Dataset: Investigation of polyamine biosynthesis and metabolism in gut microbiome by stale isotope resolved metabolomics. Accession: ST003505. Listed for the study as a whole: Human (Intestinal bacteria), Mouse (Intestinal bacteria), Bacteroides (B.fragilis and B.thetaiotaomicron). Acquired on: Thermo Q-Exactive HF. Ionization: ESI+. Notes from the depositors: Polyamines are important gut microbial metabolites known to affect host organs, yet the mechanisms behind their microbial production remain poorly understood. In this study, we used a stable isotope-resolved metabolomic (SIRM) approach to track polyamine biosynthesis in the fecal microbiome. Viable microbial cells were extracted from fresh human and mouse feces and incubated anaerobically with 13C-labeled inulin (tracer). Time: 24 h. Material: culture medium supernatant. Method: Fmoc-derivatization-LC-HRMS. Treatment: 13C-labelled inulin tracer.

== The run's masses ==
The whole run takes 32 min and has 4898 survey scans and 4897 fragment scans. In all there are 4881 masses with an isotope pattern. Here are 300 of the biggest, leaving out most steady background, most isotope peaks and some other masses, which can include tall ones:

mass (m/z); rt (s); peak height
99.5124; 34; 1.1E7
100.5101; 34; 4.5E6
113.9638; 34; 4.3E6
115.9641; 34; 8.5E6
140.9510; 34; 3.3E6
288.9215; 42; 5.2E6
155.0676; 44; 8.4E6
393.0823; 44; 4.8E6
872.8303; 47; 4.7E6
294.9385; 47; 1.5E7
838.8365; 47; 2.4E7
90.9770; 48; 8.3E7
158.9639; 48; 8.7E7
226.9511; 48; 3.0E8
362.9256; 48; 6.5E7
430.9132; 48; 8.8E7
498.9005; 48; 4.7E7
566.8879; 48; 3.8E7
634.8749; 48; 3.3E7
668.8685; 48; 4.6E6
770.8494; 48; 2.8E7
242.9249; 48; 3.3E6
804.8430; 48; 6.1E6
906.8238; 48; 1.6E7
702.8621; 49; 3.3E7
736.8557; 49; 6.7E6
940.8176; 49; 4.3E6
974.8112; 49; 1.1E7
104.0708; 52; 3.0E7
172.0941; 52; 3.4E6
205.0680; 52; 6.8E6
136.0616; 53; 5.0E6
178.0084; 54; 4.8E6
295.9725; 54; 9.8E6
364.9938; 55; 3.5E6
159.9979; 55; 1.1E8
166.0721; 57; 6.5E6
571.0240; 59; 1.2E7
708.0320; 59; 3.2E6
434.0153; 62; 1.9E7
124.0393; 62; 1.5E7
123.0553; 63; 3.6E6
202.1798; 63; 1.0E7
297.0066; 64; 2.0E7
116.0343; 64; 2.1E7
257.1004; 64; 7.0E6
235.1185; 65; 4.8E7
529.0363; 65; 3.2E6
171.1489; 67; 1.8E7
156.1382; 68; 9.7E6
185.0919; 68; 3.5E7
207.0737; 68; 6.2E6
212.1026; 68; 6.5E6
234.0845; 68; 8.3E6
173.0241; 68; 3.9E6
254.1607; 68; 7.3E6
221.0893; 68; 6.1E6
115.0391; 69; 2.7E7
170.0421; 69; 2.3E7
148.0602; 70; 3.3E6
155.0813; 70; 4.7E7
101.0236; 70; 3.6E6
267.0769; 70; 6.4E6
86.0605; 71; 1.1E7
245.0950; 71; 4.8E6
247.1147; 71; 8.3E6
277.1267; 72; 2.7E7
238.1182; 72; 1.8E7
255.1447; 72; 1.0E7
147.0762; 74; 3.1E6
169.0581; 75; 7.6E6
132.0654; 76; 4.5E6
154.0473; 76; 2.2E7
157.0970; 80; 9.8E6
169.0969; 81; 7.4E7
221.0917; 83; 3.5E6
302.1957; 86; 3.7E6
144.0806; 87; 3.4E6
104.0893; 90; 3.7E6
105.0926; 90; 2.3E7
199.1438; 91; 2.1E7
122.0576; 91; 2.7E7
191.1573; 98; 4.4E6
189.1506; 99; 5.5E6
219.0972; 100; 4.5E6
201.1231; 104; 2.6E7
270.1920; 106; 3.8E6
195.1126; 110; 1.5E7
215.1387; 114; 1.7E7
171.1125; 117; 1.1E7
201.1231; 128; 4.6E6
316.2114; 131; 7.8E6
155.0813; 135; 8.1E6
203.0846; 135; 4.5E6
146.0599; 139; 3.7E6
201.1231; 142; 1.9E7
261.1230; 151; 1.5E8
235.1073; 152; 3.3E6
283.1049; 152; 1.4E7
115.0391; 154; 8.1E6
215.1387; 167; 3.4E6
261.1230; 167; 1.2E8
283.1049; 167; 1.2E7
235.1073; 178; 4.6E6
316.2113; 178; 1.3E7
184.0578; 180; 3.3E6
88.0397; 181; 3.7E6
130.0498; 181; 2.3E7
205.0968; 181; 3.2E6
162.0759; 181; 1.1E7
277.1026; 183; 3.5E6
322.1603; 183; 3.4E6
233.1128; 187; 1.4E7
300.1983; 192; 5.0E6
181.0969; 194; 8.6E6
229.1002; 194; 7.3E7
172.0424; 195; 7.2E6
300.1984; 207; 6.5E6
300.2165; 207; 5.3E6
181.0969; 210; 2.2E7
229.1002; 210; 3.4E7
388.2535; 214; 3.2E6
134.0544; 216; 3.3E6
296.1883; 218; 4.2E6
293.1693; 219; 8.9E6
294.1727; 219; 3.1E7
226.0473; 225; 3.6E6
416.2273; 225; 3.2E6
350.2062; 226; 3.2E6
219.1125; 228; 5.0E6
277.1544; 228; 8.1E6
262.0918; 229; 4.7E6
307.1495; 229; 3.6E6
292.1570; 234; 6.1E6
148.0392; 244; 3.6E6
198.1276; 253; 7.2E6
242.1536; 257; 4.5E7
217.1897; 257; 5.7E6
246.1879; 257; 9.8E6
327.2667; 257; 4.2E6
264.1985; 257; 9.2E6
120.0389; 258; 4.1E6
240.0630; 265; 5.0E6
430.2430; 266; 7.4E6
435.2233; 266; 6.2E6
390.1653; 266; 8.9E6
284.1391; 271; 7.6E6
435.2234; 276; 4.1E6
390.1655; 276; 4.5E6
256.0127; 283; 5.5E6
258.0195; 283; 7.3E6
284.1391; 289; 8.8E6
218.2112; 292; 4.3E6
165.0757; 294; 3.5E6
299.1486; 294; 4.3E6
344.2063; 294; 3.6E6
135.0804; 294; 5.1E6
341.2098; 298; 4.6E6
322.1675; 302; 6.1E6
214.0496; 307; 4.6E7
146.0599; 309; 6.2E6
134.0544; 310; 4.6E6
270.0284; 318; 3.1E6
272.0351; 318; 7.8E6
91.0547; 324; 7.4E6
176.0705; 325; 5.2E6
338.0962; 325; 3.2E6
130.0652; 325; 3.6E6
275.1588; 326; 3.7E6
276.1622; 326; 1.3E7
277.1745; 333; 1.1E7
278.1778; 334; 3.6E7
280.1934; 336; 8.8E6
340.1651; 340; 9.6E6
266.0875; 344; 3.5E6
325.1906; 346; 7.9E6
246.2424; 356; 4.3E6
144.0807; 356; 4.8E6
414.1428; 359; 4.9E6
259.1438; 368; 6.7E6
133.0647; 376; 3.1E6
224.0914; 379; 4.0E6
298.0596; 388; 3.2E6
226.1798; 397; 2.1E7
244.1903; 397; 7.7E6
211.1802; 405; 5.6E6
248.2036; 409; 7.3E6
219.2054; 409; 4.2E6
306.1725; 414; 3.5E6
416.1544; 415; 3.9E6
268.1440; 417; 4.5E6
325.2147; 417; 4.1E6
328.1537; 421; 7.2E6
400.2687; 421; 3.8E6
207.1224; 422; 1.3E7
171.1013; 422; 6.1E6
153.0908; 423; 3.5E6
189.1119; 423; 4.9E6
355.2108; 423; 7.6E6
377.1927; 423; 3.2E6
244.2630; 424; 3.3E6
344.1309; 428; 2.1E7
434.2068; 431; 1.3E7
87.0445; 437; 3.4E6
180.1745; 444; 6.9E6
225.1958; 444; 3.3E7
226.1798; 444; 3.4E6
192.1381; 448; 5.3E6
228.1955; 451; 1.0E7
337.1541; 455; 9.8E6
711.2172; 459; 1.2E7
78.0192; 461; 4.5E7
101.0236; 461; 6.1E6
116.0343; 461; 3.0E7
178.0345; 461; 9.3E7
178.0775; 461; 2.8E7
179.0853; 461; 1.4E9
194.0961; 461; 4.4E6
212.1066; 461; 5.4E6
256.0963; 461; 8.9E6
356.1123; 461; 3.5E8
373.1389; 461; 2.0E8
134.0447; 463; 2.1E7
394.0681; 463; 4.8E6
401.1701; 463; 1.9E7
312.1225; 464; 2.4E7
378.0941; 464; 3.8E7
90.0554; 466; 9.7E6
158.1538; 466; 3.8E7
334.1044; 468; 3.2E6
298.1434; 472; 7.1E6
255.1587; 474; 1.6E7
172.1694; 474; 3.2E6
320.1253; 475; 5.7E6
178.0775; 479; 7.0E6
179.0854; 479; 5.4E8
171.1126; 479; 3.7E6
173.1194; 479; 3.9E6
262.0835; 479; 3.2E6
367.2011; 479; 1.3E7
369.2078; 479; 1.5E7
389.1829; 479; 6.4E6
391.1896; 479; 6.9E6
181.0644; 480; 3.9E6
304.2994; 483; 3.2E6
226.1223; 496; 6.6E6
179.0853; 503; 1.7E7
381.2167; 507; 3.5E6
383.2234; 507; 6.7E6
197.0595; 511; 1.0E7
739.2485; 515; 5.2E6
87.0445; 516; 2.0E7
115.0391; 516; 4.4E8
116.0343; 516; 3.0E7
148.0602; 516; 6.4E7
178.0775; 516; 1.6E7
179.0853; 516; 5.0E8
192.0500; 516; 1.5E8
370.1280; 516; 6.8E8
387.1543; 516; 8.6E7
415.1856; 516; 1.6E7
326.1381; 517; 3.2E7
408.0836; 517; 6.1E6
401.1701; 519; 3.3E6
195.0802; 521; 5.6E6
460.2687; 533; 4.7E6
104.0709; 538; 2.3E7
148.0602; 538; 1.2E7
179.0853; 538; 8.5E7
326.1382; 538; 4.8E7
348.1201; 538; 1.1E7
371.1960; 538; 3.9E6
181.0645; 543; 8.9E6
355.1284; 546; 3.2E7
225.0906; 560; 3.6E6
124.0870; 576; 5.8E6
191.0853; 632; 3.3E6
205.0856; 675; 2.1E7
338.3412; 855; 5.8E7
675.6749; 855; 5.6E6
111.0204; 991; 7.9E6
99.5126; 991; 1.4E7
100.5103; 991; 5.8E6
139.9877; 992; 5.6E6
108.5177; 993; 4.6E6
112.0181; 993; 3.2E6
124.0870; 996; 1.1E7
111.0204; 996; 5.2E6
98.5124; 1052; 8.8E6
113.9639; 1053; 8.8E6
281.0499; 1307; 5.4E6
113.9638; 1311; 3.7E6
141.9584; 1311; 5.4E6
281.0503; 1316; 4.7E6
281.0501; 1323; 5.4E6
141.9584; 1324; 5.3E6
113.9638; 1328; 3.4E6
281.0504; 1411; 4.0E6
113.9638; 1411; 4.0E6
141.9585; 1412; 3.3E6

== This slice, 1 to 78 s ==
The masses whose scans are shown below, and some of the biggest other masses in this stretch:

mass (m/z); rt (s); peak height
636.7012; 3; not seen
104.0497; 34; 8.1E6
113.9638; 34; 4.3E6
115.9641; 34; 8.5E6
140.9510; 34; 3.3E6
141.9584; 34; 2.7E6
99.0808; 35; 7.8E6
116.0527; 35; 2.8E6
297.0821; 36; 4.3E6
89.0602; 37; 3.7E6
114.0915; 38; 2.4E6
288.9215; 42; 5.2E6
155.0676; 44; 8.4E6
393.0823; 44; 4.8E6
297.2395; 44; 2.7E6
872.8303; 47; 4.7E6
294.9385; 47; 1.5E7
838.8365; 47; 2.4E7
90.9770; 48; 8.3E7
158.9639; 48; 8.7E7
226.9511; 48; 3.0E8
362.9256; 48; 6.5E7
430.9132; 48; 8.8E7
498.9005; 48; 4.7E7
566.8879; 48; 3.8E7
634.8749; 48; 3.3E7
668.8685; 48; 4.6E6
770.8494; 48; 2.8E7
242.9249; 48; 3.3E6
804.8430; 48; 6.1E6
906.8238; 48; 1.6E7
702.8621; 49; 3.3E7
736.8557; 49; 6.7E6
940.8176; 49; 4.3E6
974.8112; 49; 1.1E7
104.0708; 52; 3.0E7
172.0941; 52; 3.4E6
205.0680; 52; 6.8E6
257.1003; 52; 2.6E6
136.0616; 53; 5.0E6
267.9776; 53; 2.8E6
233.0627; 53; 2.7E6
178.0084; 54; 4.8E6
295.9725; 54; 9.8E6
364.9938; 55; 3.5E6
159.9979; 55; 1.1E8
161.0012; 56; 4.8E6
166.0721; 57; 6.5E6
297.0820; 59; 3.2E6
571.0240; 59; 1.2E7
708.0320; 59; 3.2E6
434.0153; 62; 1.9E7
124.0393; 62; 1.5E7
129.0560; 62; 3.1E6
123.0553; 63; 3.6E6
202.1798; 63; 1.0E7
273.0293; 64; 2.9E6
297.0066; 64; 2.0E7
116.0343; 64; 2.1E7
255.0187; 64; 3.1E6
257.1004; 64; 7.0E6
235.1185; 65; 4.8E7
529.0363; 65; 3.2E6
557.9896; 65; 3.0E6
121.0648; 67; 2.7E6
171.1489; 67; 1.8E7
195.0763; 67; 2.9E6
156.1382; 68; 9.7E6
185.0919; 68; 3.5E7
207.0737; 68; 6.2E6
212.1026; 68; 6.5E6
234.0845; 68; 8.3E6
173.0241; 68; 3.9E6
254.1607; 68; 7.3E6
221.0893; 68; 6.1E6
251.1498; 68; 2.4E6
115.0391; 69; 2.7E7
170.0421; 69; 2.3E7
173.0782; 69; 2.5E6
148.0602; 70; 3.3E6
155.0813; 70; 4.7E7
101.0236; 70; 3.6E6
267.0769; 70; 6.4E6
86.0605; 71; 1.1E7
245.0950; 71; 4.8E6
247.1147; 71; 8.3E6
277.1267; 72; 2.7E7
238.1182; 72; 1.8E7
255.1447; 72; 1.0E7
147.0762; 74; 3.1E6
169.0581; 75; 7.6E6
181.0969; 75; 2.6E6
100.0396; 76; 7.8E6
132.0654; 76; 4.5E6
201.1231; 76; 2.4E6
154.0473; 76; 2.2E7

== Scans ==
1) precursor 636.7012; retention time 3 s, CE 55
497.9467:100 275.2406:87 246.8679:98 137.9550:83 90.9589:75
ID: Reads as inorganic or metal-containing ion. (p = 0.65)

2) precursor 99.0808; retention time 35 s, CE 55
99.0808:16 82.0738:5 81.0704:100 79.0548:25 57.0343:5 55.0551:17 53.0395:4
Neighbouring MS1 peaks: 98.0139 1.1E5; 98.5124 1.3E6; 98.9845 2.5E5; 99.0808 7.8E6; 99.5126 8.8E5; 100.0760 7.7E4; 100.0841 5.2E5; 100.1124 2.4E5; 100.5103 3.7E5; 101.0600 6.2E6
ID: Mass differences fit H2O to 81.0704. Fragments with one fitting formula: 81.0704 C6H9+. No confident formula. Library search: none.

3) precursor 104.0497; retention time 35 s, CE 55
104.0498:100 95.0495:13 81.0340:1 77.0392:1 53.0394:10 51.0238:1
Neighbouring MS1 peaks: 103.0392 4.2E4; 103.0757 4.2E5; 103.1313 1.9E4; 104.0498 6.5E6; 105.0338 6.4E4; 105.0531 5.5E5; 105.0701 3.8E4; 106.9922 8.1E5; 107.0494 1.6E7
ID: Ion formula C7H6N+; adduct and structure open.

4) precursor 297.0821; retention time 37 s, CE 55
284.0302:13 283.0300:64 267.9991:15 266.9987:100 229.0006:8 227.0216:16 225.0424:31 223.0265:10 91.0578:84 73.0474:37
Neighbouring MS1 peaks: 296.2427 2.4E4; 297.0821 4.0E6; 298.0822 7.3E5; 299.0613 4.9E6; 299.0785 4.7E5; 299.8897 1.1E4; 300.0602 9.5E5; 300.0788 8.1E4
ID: Reads as siloxane background ion. (p = 0.95)

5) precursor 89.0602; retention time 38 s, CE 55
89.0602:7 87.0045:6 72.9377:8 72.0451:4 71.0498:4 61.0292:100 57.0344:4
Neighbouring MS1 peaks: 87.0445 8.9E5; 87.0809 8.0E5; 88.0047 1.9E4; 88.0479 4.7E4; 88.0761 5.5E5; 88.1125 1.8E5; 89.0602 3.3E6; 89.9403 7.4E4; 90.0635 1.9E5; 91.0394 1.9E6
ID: Ion C4H9O2+, likely [M+H]+ of C4H8O2; structure open. (p = 0.74).
Chance of each structure for C4H8O2 [M+H]+:
- Ethyl acetate, CCOC(C)=O (0.24)
- 2-methyloxetan-2-ol, CC1(O)CCO1 (0.05)
- 2-methoxy-3-methyloxirane, COC1OC1C (0.04)
- other (0.67)
Annotated peaks:
- m/z 89.0602 C4H9O2+ (precursor)
- m/z 71.0498 C4H7O+ (loss of H2O)
- m/z 61.0292 C2H5O2+ (loss of C2H4)

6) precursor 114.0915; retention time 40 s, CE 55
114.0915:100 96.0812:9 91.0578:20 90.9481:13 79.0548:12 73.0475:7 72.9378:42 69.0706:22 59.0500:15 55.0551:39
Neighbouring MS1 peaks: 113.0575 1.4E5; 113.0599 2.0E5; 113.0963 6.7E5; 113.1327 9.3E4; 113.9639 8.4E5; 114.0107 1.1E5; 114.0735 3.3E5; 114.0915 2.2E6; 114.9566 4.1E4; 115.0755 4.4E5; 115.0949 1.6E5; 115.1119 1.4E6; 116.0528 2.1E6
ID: Ion C6H12NO+, likely [M+H]+ of C6H11NO; structure open. (p = 0.84).
Chance of each structure for C6H11NO [M+H]+:
- Caprolactam, OC1=NCCCCC1 (0.42)
- other (0.58)
Annotated peaks:
- m/z 114.0915 C6H12NO+ (precursor)
- m/z 96.0812 C6H10N+ (loss of H2O)
- m/z 79.0548 C6H7+ (loss of H2O + NH3)
- m/z 69.0706 C5H9+ (loss of CH3NO)
- m/z 59.0500 C3H7O+ (loss of C3H5N)
- m/z 55.0551 C4H7+ (loss of C2H5NO)

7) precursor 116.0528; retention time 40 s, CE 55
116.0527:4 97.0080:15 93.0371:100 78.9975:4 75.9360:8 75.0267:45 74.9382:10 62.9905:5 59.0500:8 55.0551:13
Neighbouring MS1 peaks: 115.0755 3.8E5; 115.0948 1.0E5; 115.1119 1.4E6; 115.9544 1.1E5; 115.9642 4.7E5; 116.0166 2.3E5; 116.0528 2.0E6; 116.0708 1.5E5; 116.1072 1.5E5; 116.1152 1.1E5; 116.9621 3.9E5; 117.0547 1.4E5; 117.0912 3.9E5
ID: Tentative composition C5H10NS+. Some main peaks are unassigned, so the spectrum may be mixed.

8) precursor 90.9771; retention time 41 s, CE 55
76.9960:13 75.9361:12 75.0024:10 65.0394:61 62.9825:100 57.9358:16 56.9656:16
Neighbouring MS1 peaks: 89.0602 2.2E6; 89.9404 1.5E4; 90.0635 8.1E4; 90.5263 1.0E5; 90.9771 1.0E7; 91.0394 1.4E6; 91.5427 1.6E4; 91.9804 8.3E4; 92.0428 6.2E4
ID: Reads as salt cluster ion. (p = 0.80)

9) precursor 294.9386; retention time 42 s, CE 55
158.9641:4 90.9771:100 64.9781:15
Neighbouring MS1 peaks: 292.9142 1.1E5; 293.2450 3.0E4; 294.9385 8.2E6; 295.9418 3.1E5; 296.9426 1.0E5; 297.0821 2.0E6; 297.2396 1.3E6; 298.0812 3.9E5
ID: Reads as salt cluster ion. (p = 0.94)

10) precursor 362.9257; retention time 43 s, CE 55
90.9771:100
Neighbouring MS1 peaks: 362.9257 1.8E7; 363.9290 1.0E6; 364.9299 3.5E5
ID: Reads as salt cluster ion. (p = 0.97)

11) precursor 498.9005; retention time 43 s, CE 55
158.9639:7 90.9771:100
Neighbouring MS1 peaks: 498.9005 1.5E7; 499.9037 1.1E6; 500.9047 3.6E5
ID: Reads as salt cluster ion. (p = 0.84)

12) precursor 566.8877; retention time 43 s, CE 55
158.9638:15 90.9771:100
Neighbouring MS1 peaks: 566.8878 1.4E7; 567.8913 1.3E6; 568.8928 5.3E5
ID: Reads as salt cluster ion. (p = 0.91)

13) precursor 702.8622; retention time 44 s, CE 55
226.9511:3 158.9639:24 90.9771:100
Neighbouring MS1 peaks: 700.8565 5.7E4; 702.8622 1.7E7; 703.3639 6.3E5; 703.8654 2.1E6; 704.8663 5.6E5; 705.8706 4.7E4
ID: Reads as salt cluster ion. (p = 0.90)

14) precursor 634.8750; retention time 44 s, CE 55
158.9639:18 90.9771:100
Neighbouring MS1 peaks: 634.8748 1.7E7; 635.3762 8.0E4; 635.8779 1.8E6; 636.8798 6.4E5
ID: Reads as salt cluster ion. (p = 0.89)

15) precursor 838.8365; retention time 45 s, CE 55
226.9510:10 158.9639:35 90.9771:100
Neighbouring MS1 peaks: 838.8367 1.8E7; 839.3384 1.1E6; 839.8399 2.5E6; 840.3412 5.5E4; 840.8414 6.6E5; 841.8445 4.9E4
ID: Reads as salt cluster ion. (p = 0.90)

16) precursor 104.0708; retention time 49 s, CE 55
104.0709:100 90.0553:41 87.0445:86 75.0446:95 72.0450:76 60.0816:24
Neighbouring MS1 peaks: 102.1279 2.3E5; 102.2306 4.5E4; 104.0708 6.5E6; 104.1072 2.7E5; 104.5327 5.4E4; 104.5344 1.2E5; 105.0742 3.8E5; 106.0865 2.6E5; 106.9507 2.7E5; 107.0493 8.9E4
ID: Ion C4H10NO2+, likely [M+H]+ of C4H9NO2; structure open. (p = 0.95). Likely class: Carboxylic acids and derivatives.
Chance of each structure for C4H9NO2 [M+H]+:
- Beta-alanine methyl ester, COC(=O)CCN (0.37)
- other (0.63)
Annotated peaks:
- m/z 104.0709 C4H10NO2+ (precursor)
- m/z 90.0553 C3H8NO2+ (loss of CH2)
- m/z 87.0445 C4H7O2+ (loss of NH3)
- m/z 75.0446 C3H7O2+ (loss of CH3N)
- m/z 72.0450 C3H6NO+ (loss of CH4O)
- m/z 60.0816 C3H10N+ (loss of CO2)

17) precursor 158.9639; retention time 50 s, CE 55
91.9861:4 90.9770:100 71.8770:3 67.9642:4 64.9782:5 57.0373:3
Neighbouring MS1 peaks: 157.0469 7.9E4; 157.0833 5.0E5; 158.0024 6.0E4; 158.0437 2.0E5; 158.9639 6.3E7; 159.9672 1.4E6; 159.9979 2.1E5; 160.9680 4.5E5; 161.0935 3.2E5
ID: Reads as salt cluster ion. (p = 0.65)

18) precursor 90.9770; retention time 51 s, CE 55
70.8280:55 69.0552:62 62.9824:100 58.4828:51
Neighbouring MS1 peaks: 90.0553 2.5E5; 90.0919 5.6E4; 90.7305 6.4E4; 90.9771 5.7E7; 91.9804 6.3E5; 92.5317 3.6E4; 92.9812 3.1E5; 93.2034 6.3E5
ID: Reads as salt cluster ion. A better scan would help confirm this. (p = 0.78)

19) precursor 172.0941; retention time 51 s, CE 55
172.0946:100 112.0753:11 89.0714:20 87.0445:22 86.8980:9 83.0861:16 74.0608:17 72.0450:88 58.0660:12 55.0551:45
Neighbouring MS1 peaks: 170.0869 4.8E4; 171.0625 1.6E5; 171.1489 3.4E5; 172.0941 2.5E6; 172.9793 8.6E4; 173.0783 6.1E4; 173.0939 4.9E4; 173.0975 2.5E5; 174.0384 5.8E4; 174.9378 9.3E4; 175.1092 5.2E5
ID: No confident formula. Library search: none.

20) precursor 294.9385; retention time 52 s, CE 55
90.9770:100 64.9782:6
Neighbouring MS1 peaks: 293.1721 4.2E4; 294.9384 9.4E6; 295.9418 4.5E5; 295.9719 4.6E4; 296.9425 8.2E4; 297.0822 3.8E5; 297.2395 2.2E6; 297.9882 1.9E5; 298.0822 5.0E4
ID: Reads as salt cluster ion. A better scan would help confirm this. (p = 0.78)

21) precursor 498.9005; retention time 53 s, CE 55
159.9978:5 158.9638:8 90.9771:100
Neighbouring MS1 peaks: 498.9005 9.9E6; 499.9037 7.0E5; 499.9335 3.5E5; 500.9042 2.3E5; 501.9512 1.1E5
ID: Reads as salt cluster ion. A better scan would help confirm this. (p = 0.83)

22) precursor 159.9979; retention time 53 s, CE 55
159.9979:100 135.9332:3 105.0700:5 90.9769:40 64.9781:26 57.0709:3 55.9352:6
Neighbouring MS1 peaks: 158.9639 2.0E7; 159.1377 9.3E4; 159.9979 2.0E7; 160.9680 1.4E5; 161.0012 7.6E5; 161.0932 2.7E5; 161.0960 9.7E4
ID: Reads as inorganic or metal-containing ion. (p = 0.80)

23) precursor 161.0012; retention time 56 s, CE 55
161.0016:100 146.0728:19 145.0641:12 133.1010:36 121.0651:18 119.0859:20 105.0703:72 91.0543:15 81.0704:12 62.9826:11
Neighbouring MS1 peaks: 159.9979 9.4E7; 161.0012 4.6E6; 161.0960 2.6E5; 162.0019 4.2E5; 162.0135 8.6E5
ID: No confident formula. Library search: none.

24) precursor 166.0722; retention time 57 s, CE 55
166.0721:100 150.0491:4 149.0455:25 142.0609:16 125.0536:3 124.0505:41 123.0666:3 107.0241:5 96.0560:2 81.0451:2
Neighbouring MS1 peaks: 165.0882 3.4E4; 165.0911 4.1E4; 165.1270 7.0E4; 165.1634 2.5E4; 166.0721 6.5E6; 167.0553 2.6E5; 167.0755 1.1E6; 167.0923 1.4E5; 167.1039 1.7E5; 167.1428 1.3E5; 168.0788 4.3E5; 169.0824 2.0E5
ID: [M+H]+ of C6H7N5O; best candidate, uncertain: 7-MeG, Cn1cnc2nc(N)nc(O)c21. (p = 0.67). Likely class: Imidazopyrimidines.
Chance of each structure for C6H7N5O [M+H]+:
- 7-MeG, Cn1cnc2nc(N)nc(O)c21 (0.67)
- 9-Methylguanine, Cn1cnc2c(O)nc(N)nc21 (0.06)
- other (0.27)
Annotated peaks:
- m/z 166.0721 C6H8N5O+ (precursor)
- m/z 149.0455 C6H5N4O+ (loss of NH3)
- m/z 124.0505 C5H6N3O+ (loss of CH2N2)
- m/z 123.0666 C5H7N4+ (loss of HNCO)
- m/z 107.0241 C5H3N2O+ (loss of CH5N3)
- m/z 96.0560 C4H6N3+ (loss of C2H2N2O)
- m/z 81.0451 C4H5N2+ (loss of C2H3N3O)

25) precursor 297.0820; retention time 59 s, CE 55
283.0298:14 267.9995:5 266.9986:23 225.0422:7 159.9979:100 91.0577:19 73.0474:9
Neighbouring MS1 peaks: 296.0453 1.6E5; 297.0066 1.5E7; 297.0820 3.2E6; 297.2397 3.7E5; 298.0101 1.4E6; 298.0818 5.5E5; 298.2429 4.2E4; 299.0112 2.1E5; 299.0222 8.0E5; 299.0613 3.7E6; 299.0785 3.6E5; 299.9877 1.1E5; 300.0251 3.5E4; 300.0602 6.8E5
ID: Reads as siloxane background ion. A better scan would help confirm this. (p = 0.93) The spectrum may be mixed.

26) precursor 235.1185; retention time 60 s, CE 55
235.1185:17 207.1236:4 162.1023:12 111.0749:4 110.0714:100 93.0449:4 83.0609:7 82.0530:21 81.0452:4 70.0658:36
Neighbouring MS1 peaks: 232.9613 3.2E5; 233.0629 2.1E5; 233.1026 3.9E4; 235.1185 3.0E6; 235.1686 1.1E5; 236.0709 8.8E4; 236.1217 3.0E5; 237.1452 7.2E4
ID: Level 2: Cyclo(his-pro) | C11H14N4O2 | [M+H]+ | O=C1NC(Cc2cnc[nH]2)C(=O)N2CCCC12. Compound class: Carboxylic acids and derivatives.
Annotated peaks:
- m/z 235.1185 C11H15N4O2+ (precursor)
- m/z 207.1236 C10H15N4O+ (loss of CO)
- m/z 162.1023 C9H12N3+ (loss of C2H3NO2)
- m/z 110.0714 C5H8N3+
- m/z 93.0449 C5H5N2+
- m/z 83.0609 C4H7N2+
- m/z 81.0452 C4H5N2+
- m/z 70.0658 C4H8N+

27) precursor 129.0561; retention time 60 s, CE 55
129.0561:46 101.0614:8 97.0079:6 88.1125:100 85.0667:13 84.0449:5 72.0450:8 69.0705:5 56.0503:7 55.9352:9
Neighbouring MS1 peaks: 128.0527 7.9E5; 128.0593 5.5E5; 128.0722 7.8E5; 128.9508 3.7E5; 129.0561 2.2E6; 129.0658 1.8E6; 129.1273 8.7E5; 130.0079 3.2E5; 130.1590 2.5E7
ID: No confident formula. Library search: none. The spectrum may be mixed.

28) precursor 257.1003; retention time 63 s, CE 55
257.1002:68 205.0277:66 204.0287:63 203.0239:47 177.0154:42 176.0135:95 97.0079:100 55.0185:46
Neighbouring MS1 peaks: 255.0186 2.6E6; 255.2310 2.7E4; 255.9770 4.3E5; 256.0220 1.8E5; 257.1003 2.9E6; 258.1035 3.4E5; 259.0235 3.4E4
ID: Elutes with scan 26, and together they fit one molecule, C11H14N4O2, as [M+H]+ there and [M+Na]+ here. The ion is then C11H14N4NaO2+.

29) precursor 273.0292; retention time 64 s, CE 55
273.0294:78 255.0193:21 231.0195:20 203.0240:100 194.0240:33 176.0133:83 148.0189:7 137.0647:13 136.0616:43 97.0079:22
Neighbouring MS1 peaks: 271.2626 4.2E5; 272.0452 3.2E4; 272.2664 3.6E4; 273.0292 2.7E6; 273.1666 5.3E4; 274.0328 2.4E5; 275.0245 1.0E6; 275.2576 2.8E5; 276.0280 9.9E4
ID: Mass differences fit H2O to 255.0193, C2H2O to 231.0195. No confident formula. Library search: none.

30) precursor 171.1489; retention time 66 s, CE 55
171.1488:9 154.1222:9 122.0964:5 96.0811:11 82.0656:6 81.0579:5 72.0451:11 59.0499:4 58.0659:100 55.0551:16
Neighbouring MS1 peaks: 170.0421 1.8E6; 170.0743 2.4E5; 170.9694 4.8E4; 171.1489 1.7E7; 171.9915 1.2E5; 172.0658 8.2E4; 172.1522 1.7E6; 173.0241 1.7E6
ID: Ion C9H19N2O+, likely [M+H]+ of C9H18N2O; structure open. (p = 0.95).
Chance of each structure for C9H18N2O [M+H]+:
- CC1(C)CC(=NO)CC(C)(C)N1 (0.38)
- other (0.62)
Annotated peaks:
- m/z 171.1488 C9H19N2O+ (precursor)
- m/z 154.1222 C9H16NO+ (loss of NH3)
- m/z 122.0964 C8H12N+
- m/z 96.0811 C6H10N+ (loss of C3H9NO)
- m/z 82.0656 C5H8N+ (loss of C4H11NO)
- m/z 72.0451 C3H6NO+ (loss of C6H13N)
- m/z 59.0499 C3H7O+
- m/z 58.0659 C3H8N+
- m/z 55.0551 C4H7+

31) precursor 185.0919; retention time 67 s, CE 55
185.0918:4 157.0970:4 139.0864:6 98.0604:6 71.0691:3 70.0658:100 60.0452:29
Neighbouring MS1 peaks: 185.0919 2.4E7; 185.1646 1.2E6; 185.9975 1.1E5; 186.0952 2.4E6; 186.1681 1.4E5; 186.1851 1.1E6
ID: Ion formula C8H13N2O3+; adduct and structure open. (p = 1.00). Likely class: Carboxylic acids and derivatives.
Chance of each structure for C8H12N2O3 [M+H]+:
- O=C1NC(CO)C(=O)N2CCCC12 (0.47)
- other (0.53)
Annotated peaks:
- m/z 185.0918 C8H13N2O3+ (precursor)
- m/z 139.0864 C7H11N2O+ (loss of CH2O2)
- m/z 98.0604 C5H8NO+ (loss of C3H5NO2)
- m/z 70.0658 C4H8N+
- m/z 60.0452 C2H6NO+

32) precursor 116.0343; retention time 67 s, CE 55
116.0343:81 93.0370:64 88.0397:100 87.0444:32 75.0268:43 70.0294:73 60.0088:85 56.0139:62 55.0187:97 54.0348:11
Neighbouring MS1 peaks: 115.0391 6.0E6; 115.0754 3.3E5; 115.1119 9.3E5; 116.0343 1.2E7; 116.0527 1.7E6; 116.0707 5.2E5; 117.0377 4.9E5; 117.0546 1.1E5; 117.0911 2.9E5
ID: Ion C4H6NO3+, likely [M+H]+ of C4H5NO3; structure open. (p = 0.80).
Chance of each structure for C4H5NO3 [M+H]+:
- N-Hydroxysuccinimide, O=C1CCC(=O)N1O (0.16)
- 5-hydroxyiminooxolan-2-one, O=C1CCC(=NO)O1 (0.03)
- other (0.81)
Annotated peaks:
- m/z 116.0343 C4H6NO3+ (precursor)
- m/z 88.0397 C3H6NO2+ (loss of CO)
- m/z 70.0294 C3H4NO+ (loss of CH2O2)
- m/z 60.0088 CH2NO2+ (loss of C3H4O)
- m/z 56.0139 C2H2NO+ (loss of C2H4O2)
- m/z 55.0187 C3H3O+ (loss of CH3NO2)
- m/z 54.0348 C3H4N+ (loss of CH2O3)

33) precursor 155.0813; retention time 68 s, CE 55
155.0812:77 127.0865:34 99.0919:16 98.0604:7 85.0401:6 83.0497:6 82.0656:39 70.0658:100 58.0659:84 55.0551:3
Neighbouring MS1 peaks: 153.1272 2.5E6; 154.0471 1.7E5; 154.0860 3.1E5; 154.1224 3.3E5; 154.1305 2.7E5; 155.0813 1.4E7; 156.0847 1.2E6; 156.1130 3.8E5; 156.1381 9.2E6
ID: Likely Cyclo-prolylglycine, O=C1NCC(=O)N2CCCC12 or a close isomer (C7H10N2O2, [M+H]+). (p = 0.87). Likely class: Carboxylic acids and derivatives.
Annotated peaks:
- m/z 155.0812 C7H11N2O2+ (precursor)
- m/z 127.0865 C6H11N2O+ (loss of CO)
- m/z 99.0919 C5H11N2+ (loss of C2O2)
- m/z 98.0604 C5H8NO+ (loss of C2H3NO)
- m/z 85.0401 C3H5N2O+ (loss of C4H6O)
- m/z 83.0497 C5H7O+ (loss of C2H4N2O)
- m/z 82.0656 C5H8N+ (loss of C2H3NO2)
- m/z 70.0658 C4H8N+ (loss of C3H3NO2)
- m/z 58.0659 C3H8N+ (loss of C4H3NO2)

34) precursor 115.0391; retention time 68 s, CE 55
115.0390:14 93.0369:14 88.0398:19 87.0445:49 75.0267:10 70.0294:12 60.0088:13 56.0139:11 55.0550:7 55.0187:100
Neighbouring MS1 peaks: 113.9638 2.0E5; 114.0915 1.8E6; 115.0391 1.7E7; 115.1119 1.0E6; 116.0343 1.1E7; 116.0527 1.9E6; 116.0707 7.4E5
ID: Ion formula C5H7O3+; adduct and structure open. May be an in-source fragment. (p = 0.98).
Annotated peaks:
- m/z 115.0390 C5H7O3+ (precursor)
- m/z 87.0445 C4H7O2+ (loss of CO)
- m/z 55.0187 C3H3O+ (loss of C2H4O2)

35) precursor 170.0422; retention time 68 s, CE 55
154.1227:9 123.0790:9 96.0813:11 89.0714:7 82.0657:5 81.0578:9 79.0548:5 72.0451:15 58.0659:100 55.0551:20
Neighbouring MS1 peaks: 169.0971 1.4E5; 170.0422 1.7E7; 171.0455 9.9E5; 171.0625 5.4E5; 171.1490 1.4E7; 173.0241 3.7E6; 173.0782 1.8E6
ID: Ion C5H9NNaO4+, likely [M+Na]+ of C5H9NO4; structure open. This ion alone may not settle the call. (p = 0.92).
Annotated peaks:
- m/z 72.0451 C3H6NO+ (loss of C2H3NaO3)
- m/z 58.0659 C3H8N+
- m/z 55.0551 C4H7+

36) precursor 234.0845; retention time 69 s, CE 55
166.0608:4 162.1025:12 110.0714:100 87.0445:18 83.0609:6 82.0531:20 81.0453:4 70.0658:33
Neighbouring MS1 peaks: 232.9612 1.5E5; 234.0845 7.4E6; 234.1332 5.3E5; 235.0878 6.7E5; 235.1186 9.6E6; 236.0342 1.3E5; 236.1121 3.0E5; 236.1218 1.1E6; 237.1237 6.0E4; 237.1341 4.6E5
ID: Ion C9H13N3NaO3+, likely [M+Na]+ of C9H13N3O3; structure open. (p = 0.91). Likely class: Carboxylic acids and derivatives. This ion alone may not settle the call.
Annotated peaks:
- m/z 166.0608 C7H8N3O2+ (loss of C2H5NaO)
- m/z 110.0714 C5H8N3+
- m/z 87.0445 C4H7O2+
- m/z 83.0609 C4H7N2+
- m/z 70.0658 C4H8N+

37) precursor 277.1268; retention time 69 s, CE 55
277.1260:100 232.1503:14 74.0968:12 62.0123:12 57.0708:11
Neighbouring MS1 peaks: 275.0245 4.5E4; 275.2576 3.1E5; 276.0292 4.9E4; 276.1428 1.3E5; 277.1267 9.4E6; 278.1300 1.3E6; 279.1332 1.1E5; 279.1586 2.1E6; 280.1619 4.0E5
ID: Ion C11H18N4NaO3+, likely [M+Na]+ of C11H18N4O3; structure open. This ion alone may not settle the call. (p = 0.76).
Annotated peaks:
- m/z 277.1260 C11H18N4NaO3+ (precursor)
- m/z 74.0968 C4H12N+
- m/z 57.0708 C4H9+

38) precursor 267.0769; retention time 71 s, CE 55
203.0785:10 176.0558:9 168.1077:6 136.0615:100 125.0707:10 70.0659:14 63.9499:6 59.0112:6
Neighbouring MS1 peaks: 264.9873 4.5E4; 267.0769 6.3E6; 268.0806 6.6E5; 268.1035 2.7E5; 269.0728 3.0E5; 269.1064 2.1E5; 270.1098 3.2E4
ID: Tentatively Cyclo(L-Pro-OMet), C[S+]([O-])CCC1NC(=O)C2CCCN2C1=O or a related isomer (C10H16N2O3S, [M+Na]+). (p = 0.60). Likely class: Carboxylic acids and derivatives. This ion alone may not settle the call.
Annotated peaks:
- m/z 203.0785 C9H12N2NaO2+ (loss of CH4OS)
- m/z 125.0707 C6H9N2O+
- m/z 70.0659 C4H8N+

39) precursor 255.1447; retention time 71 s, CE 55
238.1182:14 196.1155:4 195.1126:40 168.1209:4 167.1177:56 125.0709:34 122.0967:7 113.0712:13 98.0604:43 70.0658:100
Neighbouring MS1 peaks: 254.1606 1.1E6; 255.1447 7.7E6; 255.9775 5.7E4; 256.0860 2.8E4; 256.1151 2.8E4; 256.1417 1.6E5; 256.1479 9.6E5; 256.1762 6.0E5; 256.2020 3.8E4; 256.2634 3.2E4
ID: Elutes with scan 37, and the two masses fit one molecule, C11H18N4O3, as [M+Na]+ there and [M+H]+ here. That would make the ion C11H19N4O3+.
Chance of each structure for C11H18N4O3 [M+H]+:
- NC(=O)NCCCC1NC(=O)C2CCCN2C1=O (in silico) (0.20)
- other (0.80)
Annotated peaks:
- m/z 238.1182 C11H16N3O3+ (loss of NH3)
- m/z 195.1126 C10H15N2O2+ (loss of CH4N2O)
- m/z 167.1177 C9H15N2O+ (loss of C2H4N2O2)
- m/z 125.0709 C6H9N2O+
- m/z 122.0967 C8H12N+
- m/z 113.0712 C5H9N2O+
- m/z 98.0604 C5H8NO+
- m/z 70.0658 C4H8N+

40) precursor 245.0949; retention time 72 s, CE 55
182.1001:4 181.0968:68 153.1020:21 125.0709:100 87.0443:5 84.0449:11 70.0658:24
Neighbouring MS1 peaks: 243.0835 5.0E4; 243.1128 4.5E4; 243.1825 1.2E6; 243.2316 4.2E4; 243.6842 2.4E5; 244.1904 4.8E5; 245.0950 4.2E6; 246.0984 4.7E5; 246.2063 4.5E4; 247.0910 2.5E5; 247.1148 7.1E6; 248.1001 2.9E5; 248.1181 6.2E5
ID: Elutes with scan 38, and the two masses fit one molecule, C10H16N2O3S, as [M+Na]+ there and [M+H]+ here. Tentatively Cyclo(L-Pro-OMet), C[S+]([O-])CCC1NC(=O)C2CCCN2C1=O or a related isomer (C10H16N2O3S, [M+H]+). (p = 0.63). Likely class: Carboxylic acids and derivatives.
Annotated peaks:
- m/z 181.0968 C9H13N2O2+ (loss of CH4OS)
- m/z 153.1020 C8H13N2O+ (loss of C2H4O2S)
- m/z 125.0709 C6H9N2O+
- m/z 87.0443 C4H7O2+
- m/z 84.0449 C4H6NO+
- m/z 70.0658 C4H8N+

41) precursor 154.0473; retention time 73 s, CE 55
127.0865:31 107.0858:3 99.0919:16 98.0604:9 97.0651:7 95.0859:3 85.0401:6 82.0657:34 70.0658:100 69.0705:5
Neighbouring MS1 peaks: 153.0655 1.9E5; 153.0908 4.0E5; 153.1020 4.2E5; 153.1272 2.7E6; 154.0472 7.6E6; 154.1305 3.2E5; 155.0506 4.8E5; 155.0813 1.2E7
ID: Tentative composition C5H9NNaO3+. (p = 0.53).
Annotated peaks:
- m/z 70.0658 C4H8N+ (loss of CHNaO3)

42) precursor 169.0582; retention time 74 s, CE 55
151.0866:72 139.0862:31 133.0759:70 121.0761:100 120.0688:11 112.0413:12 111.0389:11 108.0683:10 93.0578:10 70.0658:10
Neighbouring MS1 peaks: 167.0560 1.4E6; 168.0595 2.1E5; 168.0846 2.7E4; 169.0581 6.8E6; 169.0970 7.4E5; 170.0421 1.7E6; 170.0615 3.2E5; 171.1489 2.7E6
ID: Ion formula C5H10N2NaO3+; adduct and structure open. This ion alone may not settle the call. Some main peaks are unassigned, so the spectrum may be mixed.

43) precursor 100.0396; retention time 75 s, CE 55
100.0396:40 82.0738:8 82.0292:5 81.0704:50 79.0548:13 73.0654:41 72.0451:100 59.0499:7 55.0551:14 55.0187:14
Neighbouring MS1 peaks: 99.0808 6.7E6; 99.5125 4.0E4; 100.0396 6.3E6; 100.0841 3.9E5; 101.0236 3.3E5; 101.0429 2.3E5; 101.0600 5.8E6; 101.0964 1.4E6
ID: Mass differences fit CO to 72.0451, CH3NO to 55.0187. No confident formula. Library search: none.

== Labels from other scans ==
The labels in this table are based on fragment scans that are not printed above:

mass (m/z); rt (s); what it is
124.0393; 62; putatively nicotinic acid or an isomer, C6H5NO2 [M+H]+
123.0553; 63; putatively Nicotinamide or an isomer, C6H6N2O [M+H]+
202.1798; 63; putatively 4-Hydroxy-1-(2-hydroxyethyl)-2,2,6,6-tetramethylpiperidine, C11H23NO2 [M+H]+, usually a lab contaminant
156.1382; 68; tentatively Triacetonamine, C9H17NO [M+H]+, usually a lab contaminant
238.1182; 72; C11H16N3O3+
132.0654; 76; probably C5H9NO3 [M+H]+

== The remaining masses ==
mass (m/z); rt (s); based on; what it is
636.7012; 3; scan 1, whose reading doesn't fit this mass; unknown
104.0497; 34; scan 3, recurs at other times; probably C7H6N+ (perhaps background, or a peak's tail)
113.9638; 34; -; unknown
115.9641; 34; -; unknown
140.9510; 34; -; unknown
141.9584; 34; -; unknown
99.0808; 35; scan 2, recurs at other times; unknown (perhaps background, or a peak's tail)
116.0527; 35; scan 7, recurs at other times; tentatively C5H10NS+ (the spectrum may be mixed) (perhaps background, or a peak's tail)
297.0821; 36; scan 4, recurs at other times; probably a siloxane background ion (perhaps background, or a peak's tail)
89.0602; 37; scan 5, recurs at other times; probably C4H8O2 [M+H]+ (perhaps background, or a peak's tail)
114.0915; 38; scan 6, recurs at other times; probably C6H11NO [M+H]+ (perhaps background, or a peak's tail)
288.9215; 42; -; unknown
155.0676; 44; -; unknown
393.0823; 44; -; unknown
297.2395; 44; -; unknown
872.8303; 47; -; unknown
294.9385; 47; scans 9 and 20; probably a salt cluster ion
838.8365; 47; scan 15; probably a salt cluster ion
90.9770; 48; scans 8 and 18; probably a salt cluster ion
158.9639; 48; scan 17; probably a salt cluster ion
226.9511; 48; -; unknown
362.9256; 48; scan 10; probably a salt cluster ion
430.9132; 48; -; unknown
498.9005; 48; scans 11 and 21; probably a salt cluster ion
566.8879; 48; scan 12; probably a salt cluster ion
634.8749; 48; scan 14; probably a salt cluster ion
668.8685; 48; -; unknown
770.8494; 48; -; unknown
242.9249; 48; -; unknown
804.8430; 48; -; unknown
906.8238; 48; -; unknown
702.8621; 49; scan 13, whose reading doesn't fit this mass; unknown
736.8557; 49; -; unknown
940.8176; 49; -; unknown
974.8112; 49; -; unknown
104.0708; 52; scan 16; probably C4H9NO2 [M+H]+
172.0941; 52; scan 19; unknown
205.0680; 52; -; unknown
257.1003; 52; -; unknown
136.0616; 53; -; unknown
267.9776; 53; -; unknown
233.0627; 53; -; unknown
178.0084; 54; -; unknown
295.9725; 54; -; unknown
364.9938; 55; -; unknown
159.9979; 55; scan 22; probably an inorganic or metal-containing ion
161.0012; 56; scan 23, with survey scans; probably an isotope peak of 159.9979
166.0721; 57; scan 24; tentatively 7-MeG, C6H7N5O [M+H]+
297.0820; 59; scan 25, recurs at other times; probably a siloxane background ion (perhaps background, or a peak's tail)
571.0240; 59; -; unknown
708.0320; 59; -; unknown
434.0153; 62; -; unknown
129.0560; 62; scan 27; unknown
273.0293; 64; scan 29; unknown
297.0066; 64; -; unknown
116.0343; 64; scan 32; probably C4H5NO3 [M+H]+
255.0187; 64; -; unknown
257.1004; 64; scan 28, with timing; probably [M+Na]+ of the molecule that gives 235.1185 (putatively Cyclo(his-pro))
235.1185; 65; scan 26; putatively Cyclo(his-pro), C11H14N4O2 [M+H]+
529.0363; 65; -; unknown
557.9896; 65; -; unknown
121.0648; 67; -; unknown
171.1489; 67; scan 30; probably C9H18N2O [M+H]+
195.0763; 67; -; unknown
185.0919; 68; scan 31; C8H13N2O3+
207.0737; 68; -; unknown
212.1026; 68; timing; probably [M+H]+ of the molecule that gives 234.0845 (C9H13N3O3)
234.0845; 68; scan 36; probably C9H13N3O3 [M+Na]+
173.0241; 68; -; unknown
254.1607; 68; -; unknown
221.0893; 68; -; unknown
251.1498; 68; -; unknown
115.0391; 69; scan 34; probably C5H7O3+
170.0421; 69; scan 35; probably C5H9NO4 [M+Na]+
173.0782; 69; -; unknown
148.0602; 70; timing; probably [M+H]+ of the molecule that gives 170.0421 (C5H9NO4)
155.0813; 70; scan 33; likely Cyclo-prolylglycine or an isomer, C7H10N2O2 [M+H]+
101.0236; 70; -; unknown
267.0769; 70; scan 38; tentatively Cyclo(L-Pro-OMet) or an isomer, C10H16N2O3S [M+Na]+
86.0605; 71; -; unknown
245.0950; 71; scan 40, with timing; probably [M+H]+ of the molecule that gives 267.0769 (tentatively Cyclo(L-Pro-OMet) or an isomer)
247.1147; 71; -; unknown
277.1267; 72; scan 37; probably C11H18N4O3 [M+Na]+
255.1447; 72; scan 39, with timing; probably [M+H]+ of the molecule that gives 277.1267 (C11H18N4O3)
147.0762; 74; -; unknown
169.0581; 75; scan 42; probably C5H10N2NaO3+ (the spectrum may be mixed)
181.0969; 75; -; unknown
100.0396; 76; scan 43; unknown
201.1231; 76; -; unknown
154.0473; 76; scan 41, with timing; probably [M+Na]+ of the molecule that gives 132.0654 (C5H9NO3)

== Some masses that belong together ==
- At 65 s, 2 masses probably come from one molecule, putatively Cyclo(his-pro) (C11H14N4O2): 235.1185 [M+H]+ and 257.1004 [M+Na]+.
- At 68 s, 2 masses probably come from one molecule, C9H13N3O3: 234.0845 [M+Na]+ and 212.1026 [M+H]+.
- At 69 s, 2 masses probably come from one molecule, C5H9NO4: 170.0421 [M+Na]+ and 148.0602 [M+H]+.
- At 70 s, 2 masses probably come from one molecule, tentatively Cyclo(L-Pro-OMet) or an isomer (C10H16N2O3S): 267.0769 [M+Na]+ and 245.0950 [M+H]+.
- At 72 s, 2 masses probably come from one molecule, C11H18N4O3: 277.1267 [M+Na]+ and 255.1447 [M+H]+.
- At 76 s, 2 masses probably come from one molecule, C5H9NO3: 132.0654 [M+H]+ and 154.0473 [M+Na]+.